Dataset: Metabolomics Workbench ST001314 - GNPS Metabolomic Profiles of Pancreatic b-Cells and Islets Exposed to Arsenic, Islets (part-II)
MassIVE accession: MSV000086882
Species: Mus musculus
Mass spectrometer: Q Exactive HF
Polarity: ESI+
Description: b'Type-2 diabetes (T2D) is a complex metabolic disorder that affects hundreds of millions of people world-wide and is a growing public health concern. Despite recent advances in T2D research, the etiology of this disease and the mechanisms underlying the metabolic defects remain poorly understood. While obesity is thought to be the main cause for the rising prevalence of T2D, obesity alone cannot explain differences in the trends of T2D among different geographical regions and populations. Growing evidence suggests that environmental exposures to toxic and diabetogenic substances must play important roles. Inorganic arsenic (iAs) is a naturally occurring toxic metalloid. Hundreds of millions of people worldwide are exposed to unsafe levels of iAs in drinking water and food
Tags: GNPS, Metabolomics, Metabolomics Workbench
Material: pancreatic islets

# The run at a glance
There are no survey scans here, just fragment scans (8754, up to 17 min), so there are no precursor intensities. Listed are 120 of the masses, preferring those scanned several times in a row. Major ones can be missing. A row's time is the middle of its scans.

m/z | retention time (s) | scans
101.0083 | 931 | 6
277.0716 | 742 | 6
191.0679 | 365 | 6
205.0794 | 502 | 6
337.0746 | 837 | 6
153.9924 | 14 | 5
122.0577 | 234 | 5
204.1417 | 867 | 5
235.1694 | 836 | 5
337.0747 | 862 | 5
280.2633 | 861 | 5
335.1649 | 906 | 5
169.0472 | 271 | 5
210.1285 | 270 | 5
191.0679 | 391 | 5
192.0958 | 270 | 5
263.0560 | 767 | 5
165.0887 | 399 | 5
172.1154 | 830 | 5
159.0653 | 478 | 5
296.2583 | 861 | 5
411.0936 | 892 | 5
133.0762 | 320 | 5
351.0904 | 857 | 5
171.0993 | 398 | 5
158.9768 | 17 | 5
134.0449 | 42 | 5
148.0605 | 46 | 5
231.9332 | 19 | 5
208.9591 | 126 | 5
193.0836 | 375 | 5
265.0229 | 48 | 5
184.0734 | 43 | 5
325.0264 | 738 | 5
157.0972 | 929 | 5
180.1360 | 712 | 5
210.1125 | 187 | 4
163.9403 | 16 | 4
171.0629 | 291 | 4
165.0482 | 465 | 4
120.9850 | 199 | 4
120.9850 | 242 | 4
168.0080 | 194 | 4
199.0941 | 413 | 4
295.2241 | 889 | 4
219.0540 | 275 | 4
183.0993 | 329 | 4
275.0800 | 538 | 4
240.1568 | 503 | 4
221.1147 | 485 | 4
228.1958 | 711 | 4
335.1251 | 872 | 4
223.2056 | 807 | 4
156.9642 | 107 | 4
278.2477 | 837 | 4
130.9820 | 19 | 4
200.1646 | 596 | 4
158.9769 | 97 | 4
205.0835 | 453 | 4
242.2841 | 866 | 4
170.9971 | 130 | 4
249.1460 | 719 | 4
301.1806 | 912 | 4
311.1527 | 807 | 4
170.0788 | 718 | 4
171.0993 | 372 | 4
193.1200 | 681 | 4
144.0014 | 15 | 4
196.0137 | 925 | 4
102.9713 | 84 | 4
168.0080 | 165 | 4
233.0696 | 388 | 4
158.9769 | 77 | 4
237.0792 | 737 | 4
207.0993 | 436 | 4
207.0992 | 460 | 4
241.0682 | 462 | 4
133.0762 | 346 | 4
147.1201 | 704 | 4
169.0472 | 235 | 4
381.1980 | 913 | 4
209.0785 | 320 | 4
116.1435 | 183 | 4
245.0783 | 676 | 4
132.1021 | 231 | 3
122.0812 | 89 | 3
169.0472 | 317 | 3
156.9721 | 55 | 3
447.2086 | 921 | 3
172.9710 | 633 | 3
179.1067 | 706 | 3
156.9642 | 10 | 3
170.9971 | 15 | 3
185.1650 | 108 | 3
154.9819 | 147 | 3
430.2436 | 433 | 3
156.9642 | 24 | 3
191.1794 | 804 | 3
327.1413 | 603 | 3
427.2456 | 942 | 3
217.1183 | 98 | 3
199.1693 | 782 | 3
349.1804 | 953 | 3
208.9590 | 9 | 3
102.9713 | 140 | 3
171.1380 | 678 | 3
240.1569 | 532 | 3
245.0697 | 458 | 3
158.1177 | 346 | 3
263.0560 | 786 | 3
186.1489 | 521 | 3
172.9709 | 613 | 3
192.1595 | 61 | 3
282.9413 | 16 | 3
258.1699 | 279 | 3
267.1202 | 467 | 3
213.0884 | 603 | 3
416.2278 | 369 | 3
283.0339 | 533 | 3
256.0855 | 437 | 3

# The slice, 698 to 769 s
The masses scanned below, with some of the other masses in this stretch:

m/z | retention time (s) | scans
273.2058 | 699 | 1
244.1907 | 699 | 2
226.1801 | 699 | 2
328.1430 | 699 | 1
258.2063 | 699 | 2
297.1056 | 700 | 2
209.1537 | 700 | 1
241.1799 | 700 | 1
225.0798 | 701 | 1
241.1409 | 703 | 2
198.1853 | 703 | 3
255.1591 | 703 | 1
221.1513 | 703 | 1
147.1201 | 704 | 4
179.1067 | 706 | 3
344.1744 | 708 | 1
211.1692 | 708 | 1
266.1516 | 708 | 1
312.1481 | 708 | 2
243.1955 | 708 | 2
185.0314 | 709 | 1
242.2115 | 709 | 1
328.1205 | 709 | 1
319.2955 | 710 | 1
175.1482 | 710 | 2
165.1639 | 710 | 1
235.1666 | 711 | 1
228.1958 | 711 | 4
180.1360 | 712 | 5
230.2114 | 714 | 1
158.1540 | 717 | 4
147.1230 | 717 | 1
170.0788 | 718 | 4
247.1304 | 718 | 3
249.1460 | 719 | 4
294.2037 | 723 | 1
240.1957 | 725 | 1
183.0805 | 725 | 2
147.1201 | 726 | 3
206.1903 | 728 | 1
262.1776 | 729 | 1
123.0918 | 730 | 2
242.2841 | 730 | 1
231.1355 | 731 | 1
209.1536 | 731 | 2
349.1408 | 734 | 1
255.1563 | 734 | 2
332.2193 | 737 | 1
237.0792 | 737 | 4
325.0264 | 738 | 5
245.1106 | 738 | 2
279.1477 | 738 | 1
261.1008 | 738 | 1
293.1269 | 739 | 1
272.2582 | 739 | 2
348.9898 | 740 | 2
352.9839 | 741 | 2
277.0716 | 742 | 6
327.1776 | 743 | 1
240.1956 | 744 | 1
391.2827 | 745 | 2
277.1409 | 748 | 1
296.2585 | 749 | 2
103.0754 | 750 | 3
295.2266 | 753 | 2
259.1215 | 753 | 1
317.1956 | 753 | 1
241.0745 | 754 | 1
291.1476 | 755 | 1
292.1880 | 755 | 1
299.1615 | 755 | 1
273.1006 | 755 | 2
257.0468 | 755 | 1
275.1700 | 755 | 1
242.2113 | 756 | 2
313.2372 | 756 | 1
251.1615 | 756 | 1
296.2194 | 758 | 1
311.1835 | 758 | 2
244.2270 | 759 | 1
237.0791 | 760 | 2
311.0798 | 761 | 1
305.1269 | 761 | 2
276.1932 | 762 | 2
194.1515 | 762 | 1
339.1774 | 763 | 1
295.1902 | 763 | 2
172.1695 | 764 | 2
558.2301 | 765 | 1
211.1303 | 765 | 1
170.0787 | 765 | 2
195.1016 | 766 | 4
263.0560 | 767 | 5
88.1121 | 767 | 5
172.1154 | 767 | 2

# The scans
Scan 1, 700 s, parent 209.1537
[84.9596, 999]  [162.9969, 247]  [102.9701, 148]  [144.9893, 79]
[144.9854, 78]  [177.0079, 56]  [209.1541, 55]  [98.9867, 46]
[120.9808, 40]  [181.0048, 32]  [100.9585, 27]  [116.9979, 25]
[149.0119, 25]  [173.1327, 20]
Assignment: Ion formula probably C13H21O2+. A better scan would help confirm this. Much of the strong signal is not assigned to this ion.

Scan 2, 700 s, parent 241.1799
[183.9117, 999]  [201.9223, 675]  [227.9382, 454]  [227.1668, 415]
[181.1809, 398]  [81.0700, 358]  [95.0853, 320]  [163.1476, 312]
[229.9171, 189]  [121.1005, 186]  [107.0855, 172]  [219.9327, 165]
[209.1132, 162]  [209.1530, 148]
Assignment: Ion formula C14H25O3+; adduct and structure open. This ion alone may not settle the call.

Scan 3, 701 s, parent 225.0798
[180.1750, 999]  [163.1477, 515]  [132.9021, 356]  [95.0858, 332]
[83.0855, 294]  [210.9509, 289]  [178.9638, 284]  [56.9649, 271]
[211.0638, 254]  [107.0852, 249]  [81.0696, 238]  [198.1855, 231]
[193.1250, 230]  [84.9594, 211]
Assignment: No confident formula. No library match.

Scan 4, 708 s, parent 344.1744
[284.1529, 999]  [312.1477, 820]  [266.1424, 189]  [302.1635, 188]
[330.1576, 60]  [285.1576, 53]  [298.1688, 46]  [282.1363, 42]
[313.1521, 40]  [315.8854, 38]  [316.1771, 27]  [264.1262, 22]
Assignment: Mass differences fit CH4O to 312.1477, C2H2O to 302.1635, C2H4O2 to 284.1529. No confident formula. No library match.

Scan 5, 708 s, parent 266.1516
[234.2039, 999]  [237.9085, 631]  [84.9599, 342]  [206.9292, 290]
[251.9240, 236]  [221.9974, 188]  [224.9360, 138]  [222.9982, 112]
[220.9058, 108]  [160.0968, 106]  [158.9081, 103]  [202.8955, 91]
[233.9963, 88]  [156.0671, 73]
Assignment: Ion formula C13H25KNO2+; adduct and structure open. This ion alone may not settle the call.

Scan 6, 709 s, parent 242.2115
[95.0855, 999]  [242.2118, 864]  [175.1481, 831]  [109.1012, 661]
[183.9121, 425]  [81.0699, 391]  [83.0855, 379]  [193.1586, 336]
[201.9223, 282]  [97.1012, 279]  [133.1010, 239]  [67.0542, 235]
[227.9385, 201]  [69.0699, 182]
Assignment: [M+H]+ of C14H27NO2; a weak lead is methyl (Z)-13-aminotridec-8-enoate, COC(=O)CCCCCCC=CCCCCN or something close to it.
Annotated peaks:
  67.0542 = C5H7+
  69.0699 = C5H9+
  81.0699 = C6H9+
  83.0855 = C6H11+
  95.0855 = C7H11+
  97.1012 = C7H13+
  109.1012 = C8H13+
  133.1010 = C10H13+
  175.1481 = C13H19+
  193.1586 = C13H21O+
  242.2118 = C14H28NO2+ (precursor)

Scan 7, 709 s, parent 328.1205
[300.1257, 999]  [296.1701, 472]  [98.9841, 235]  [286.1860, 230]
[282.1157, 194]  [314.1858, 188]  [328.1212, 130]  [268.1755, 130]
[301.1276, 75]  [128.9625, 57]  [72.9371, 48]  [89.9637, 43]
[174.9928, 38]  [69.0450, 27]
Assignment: Mass differences fit CO to 300.1257, CH2O2 to 282.1157. No confident formula. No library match.

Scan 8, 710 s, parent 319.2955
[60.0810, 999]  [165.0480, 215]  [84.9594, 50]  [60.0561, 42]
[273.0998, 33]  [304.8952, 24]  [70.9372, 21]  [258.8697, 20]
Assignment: Ranked ion formulas (unconfirmed): C17H39N2O3+ 0.17. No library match.

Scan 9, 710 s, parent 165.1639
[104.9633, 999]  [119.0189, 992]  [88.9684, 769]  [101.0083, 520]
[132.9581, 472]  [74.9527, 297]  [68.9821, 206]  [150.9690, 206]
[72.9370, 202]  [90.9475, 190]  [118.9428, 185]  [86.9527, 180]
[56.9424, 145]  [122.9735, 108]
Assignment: Ion formula probably C12H21+. This ion alone may not settle the call. Much of the strong signal is not assigned to this ion.

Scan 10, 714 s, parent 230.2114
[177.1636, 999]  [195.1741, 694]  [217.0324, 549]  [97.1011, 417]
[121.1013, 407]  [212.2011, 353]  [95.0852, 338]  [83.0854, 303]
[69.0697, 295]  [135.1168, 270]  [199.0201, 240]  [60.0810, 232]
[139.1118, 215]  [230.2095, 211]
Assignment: C13H28NO2+; most likely C13H27NO2 as [M+H]+. No structure assigned.
Annotated peaks:
  60.0810 = C3H10N+
  69.0697 = C5H9+
  83.0854 = C6H11+
  95.0852 = C7H11+
  97.1011 = C7H13+
  121.1013 = C9H13+
  135.1168 = C10H15+
  177.1636 = C13H21+
  195.1741 = C13H23O+
  212.2011 = C13H26NO+
  230.2095 = C13H28NO2+ (precursor)
Candidates for C13H27NO2 [M+H]+, with the chance of each:
  NC(=O)CCCCCCCCCCCCO (in silico) (0.07)
  13-amino-tridecanoic acid, NCCCCCCCCCCCCC(=O)O (0.05)
  12-aminotridecanoic acid, CC(N)CCCCCCCCCCC(=O)O (0.05)
  none of these (0.83)

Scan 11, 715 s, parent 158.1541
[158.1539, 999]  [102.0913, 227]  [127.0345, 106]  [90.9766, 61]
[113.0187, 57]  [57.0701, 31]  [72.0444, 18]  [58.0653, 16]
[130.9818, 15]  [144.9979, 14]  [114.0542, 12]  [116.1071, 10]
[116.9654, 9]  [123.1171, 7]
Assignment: Ion formula probably C9H20NO+.
Annotated peaks:
  57.0701 = C4H9+
  58.0653 = C3H8N+
  72.0444 = C3H6NO+
  102.0913 = C5H12NO+
  116.1071 = C6H14NO+
  158.1539 = C9H20NO+ (precursor)

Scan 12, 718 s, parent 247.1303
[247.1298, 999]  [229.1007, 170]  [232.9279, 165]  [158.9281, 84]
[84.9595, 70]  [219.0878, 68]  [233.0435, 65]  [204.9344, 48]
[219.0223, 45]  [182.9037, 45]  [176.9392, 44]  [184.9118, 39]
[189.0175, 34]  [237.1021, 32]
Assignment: No confident formula. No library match.

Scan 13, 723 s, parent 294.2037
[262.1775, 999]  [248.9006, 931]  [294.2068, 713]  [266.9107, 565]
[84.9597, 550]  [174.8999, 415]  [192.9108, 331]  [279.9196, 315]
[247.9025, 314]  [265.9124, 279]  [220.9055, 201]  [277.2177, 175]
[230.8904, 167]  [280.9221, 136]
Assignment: Reads as inorganic or metal-containing ion.

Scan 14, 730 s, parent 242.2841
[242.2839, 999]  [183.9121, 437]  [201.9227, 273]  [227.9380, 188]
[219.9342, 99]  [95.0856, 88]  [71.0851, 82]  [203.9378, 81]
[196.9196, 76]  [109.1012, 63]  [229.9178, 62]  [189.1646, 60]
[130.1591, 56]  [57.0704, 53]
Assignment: Ion formula probably C16H36N+.

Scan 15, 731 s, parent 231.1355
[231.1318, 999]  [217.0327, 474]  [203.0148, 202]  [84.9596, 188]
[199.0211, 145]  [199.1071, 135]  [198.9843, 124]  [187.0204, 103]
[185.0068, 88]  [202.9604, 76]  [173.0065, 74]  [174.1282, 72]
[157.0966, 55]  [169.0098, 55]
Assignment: No confident formula. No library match.

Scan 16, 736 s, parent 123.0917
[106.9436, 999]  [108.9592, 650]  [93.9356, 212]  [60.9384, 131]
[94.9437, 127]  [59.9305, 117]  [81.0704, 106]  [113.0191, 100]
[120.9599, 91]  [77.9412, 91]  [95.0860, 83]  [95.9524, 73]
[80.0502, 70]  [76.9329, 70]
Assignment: No confident formula. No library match.

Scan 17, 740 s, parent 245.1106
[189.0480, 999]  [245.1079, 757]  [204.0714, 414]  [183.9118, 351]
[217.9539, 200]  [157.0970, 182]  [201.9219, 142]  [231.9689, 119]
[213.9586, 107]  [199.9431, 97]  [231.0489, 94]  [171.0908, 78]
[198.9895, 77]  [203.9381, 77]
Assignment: Mass differences fit C4H8 to 189.0480. No confident formula. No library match.

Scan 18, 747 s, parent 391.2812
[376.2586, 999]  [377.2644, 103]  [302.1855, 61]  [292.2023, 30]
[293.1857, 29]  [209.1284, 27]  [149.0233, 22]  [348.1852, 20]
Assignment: No confident formula. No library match.

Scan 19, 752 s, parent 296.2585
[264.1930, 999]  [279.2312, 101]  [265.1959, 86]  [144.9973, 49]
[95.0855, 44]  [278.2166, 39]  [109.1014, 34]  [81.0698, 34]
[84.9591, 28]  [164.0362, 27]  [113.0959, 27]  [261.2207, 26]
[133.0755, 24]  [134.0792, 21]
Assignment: Ion formula C18H34NO2+; adduct and structure open. A better scan would help confirm this.

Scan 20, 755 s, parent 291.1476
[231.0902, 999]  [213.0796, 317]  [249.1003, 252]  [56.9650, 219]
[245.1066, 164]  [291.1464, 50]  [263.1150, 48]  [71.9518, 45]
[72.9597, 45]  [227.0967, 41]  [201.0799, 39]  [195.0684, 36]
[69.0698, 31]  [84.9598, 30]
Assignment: Mass differences fit C3H6 to 249.1003, C2H6O to 245.1066. No confident formula. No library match.

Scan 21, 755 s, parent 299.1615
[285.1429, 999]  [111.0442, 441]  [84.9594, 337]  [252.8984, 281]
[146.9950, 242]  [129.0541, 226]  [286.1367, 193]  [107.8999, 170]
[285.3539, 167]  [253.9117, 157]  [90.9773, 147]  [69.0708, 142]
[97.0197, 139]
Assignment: No confident formula. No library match.

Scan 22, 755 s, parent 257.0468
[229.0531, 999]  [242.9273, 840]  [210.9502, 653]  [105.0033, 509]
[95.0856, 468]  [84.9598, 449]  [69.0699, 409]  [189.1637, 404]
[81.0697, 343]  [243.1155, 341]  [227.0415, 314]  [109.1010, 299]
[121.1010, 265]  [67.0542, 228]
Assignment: No confident formula. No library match.

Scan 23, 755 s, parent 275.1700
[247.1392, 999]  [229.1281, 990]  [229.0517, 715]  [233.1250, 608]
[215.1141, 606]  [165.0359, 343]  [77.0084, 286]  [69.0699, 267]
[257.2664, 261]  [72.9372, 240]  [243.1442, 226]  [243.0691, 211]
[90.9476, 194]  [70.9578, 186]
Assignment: Mass differences fit C2H4 to 247.1392, CH4O to 243.1442, C2H6O to 229.1281. No confident formula. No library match.

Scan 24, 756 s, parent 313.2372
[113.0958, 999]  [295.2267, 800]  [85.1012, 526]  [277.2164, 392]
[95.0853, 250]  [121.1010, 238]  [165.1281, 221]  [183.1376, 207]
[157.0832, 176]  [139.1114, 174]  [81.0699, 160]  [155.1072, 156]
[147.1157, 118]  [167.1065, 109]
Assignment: Ion formula C18H33O4+; adduct and structure open.
Annotated peaks:
  81.0699 = C6H9+
  85.1012 = C6H13+
  95.0853 = C7H11+
  113.0958 = C7H13O+
  121.1010 = C9H13+
  139.1114 = C9H15O+
  147.1157 = C11H15+
  155.1072 = C9H15O2+
  165.1281 = C11H17O+
  167.1065 = C10H15O2+
  183.1376 = C11H19O2+
  277.2164 = C18H29O2+
  295.2267 = C18H31O3+
Candidates for C18H32O4 [M+H]+, with the chance of each:
  10,12-dioxooctadecanoic acid, CCCCCCC(=O)CC(=O)CCCCCCCCC(=O)O (0.10)
  none of these (0.90)

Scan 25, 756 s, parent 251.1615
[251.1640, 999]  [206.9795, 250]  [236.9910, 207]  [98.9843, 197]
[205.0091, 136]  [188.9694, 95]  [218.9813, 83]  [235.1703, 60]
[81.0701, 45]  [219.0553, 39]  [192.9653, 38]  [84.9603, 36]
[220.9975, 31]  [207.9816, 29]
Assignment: No confident formula. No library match.

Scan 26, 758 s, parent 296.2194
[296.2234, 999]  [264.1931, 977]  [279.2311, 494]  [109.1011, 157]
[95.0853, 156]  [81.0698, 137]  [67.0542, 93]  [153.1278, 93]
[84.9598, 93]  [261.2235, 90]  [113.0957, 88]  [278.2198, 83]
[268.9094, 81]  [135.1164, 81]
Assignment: Mass differences fit CH4O to 264.1931. No confident formula. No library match.

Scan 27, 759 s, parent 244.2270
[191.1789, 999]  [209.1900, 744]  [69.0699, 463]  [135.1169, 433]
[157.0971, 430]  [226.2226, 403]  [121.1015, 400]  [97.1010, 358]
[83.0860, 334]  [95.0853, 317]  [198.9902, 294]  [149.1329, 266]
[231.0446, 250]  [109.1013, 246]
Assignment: Ion formula C14H30NO2+; adduct and structure open. Likely class: Fatty Acyls.
Annotated peaks:
  69.0699 = C5H9+
  83.0860 = C6H11+
  95.0853 = C7H11+
  97.1010 = C7H13+
  109.1013 = C8H13+
  121.1015 = C9H13+
  149.1329 = C11H17+
  191.1789 = C14H23+
  209.1900 = C14H25O+

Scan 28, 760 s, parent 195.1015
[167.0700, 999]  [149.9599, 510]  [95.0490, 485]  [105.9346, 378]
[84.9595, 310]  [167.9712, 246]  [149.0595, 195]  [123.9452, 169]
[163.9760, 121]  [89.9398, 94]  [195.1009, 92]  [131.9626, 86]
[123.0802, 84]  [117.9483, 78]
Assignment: Tentatively Ethyl 4-ethoxybenzoate, CCOC(=O)c1ccc(OCC)cc1 (C11H14O3, [M+H]+). Much of the strong signal is not assigned to this ion.

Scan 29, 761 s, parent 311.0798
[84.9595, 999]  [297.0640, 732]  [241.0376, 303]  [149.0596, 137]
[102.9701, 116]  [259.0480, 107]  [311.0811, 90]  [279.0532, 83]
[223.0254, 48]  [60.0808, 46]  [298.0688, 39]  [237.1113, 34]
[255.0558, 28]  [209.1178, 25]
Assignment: Reads as calcium adduct ion (CaC13H19O6+).

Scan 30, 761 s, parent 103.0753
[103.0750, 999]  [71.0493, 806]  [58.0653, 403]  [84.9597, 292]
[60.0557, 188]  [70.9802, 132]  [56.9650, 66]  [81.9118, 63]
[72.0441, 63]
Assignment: C5H11O2+; most likely C5H10O2 as [M+H]+. No structure assigned.

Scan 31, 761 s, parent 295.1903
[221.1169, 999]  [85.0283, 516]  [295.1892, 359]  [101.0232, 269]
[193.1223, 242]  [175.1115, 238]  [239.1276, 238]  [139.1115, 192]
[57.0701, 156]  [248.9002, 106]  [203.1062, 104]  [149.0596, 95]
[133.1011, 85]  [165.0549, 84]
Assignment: C17H27O4+; most likely C17H26O4 as [M+H]+. No structure assigned.
Annotated peaks:
  57.0701 = C4H9+
  85.0283 = C4H5O2+
  101.0232 = C4H5O3+
  133.1011 = C10H13+
  139.1115 = C9H15O+
  149.0596 = C9H9O2+
  165.0549 = C9H9O3+
  175.1115 = C12H15O+
  193.1223 = C12H17O2+
  221.1169 = C13H17O3+
  239.1276 = C13H19O4+
  295.1892 = C17H27O4+ (precursor)

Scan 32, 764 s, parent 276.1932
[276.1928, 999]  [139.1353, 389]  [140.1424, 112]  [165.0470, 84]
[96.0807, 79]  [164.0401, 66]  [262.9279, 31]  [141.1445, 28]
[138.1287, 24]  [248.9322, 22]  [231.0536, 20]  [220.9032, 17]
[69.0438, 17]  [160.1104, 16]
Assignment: Ion formula C15H27NNaO2+; adduct and structure open. This ion alone may not settle the call.
Annotated peaks:
  96.0807 = C6H10N+
  140.1424 = C9H18N+
  160.1104 = C9H15NNa+
  276.1928 = C15H27NNaO2+ (precursor)

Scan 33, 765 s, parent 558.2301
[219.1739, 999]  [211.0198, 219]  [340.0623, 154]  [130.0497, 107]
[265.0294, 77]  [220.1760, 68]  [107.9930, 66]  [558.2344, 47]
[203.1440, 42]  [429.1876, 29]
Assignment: C25H40N3O7S2+; most likely C25H39N3O7S2 as [M+H]+. No structure assigned. Likely class: Carboxylic acids and derivatives.
Annotated peaks:
  130.0497 = C5H8NO3+
  211.0198 = C5H11N2O3S2+
  219.1739 = C15H23O+
  340.0623 = C10H18N3O6S2+
  558.2344 = C25H40N3O7S2+ (precursor)
Candidates for C25H39N3O7S2 [M+H]+, with the chance of each:
  CC(C)(C)c1cc(CSSCC(NC(=O)CCC(N)C(=O)O)C(=O)NCC(=O)O)cc(C(C)(C)C)c1O (in silico) (0.20)
  none of these (0.80)

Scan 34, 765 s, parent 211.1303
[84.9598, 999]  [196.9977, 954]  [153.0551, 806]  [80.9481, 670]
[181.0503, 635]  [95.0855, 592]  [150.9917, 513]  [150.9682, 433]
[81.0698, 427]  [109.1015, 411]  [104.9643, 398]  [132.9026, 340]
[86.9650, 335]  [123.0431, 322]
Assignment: No confident formula. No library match.

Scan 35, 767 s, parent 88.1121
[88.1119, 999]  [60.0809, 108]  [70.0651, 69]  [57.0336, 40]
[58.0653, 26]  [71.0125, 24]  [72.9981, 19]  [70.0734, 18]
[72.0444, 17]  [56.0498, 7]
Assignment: C5H14N+; most likely C5H13N as [M+H]+. No structure assigned.

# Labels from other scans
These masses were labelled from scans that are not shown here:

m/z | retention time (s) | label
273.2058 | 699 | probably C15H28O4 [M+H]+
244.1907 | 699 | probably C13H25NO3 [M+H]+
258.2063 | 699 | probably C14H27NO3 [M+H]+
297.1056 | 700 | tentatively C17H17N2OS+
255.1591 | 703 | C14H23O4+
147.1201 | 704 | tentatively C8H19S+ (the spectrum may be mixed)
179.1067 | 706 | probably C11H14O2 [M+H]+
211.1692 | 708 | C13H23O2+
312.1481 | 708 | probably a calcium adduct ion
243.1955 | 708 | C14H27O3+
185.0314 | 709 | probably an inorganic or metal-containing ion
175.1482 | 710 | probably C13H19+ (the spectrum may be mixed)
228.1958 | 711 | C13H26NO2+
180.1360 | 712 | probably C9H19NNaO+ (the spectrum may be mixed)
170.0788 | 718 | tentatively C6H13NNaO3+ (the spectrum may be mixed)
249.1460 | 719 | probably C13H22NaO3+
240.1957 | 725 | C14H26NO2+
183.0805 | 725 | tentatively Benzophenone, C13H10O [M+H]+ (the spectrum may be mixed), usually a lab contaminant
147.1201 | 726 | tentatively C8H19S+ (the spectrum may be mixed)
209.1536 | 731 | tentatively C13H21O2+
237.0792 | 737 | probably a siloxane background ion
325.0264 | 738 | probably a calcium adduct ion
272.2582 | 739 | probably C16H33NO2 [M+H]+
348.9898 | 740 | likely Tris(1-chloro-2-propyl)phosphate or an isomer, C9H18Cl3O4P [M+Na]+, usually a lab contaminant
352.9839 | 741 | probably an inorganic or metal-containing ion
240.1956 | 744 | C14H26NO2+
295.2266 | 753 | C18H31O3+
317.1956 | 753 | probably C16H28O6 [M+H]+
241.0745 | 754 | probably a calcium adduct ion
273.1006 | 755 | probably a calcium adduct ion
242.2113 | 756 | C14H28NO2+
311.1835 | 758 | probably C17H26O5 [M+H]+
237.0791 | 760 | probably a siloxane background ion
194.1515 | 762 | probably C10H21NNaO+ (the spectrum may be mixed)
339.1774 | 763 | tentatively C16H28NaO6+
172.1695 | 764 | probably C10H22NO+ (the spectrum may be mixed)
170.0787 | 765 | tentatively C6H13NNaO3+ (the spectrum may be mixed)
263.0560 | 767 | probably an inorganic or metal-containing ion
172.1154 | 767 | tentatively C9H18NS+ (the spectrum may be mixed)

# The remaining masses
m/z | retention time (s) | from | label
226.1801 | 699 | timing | probably [M+H-H2O]+ of the molecule that gives 244.1907 (C13H25NO3)
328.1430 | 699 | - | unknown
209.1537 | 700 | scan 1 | tentatively C13H21O2+ (the spectrum may be mixed)
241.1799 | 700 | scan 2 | probably C14H25O3+
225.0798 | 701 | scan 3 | unknown
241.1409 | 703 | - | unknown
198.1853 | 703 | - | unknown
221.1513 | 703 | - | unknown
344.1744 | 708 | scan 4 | unknown
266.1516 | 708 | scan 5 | probably C13H25KNO2+
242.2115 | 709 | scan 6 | tentatively methyl (Z)-13-aminotridec-8-enoate or an isomer, C14H27NO2 [M+H]+
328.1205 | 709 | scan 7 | unknown
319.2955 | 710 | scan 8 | unknown
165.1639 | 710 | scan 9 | tentatively C12H21+ (the spectrum may be mixed)
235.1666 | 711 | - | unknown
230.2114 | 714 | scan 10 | probably C13H27NO2 [M+H]+
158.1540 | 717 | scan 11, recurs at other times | tentatively C9H20NO+ (perhaps background, or a peak's tail)
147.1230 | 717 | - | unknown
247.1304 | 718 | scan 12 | unknown
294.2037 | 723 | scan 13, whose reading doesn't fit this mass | unknown
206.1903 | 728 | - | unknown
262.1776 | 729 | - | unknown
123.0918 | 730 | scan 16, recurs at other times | unknown (perhaps background, or a peak's tail)
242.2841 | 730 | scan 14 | tentatively C16H36N+
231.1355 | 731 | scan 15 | unknown
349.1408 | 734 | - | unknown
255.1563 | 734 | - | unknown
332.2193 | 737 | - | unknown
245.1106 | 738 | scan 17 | unknown
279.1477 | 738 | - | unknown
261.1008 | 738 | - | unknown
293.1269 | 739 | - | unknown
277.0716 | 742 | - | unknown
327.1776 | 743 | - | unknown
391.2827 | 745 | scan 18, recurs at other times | unknown (perhaps background, or a peak's tail)
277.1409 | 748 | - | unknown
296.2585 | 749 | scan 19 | probably C18H34NO2+
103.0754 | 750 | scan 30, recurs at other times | probably C5H10O2 [M+H]+ (perhaps background, or a peak's tail)
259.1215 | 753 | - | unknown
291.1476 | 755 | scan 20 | unknown
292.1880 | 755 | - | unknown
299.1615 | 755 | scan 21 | unknown
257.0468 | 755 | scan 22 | unknown
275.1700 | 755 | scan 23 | unknown
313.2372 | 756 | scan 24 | C18H33O4+
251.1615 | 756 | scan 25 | unknown
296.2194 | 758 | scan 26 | unknown
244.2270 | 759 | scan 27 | C14H30NO2+
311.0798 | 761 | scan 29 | probably a calcium adduct ion
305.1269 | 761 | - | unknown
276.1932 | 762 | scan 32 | probably C15H27NNaO2+
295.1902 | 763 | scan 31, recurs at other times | probably C17H26O4 [M+H]+ (perhaps background, or a peak's tail)
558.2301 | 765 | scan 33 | probably C25H39N3O7S2 [M+H]+
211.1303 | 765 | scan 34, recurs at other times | unknown (perhaps background, or a peak's tail)
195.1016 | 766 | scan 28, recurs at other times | tentatively Ethyl 4-ethoxybenzoate, C11H14O3 [M+H]+ (the spectrum may be mixed) (perhaps background, or a peak's tail)
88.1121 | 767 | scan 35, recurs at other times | probably C5H13N [M+H]+ (perhaps background, or a peak's tail)

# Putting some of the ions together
- At 699 s, 2 masses probably come from one molecule, C13H25NO3: 244.1907 [M+H]+ and 226.1801 [M+H-H2O]+.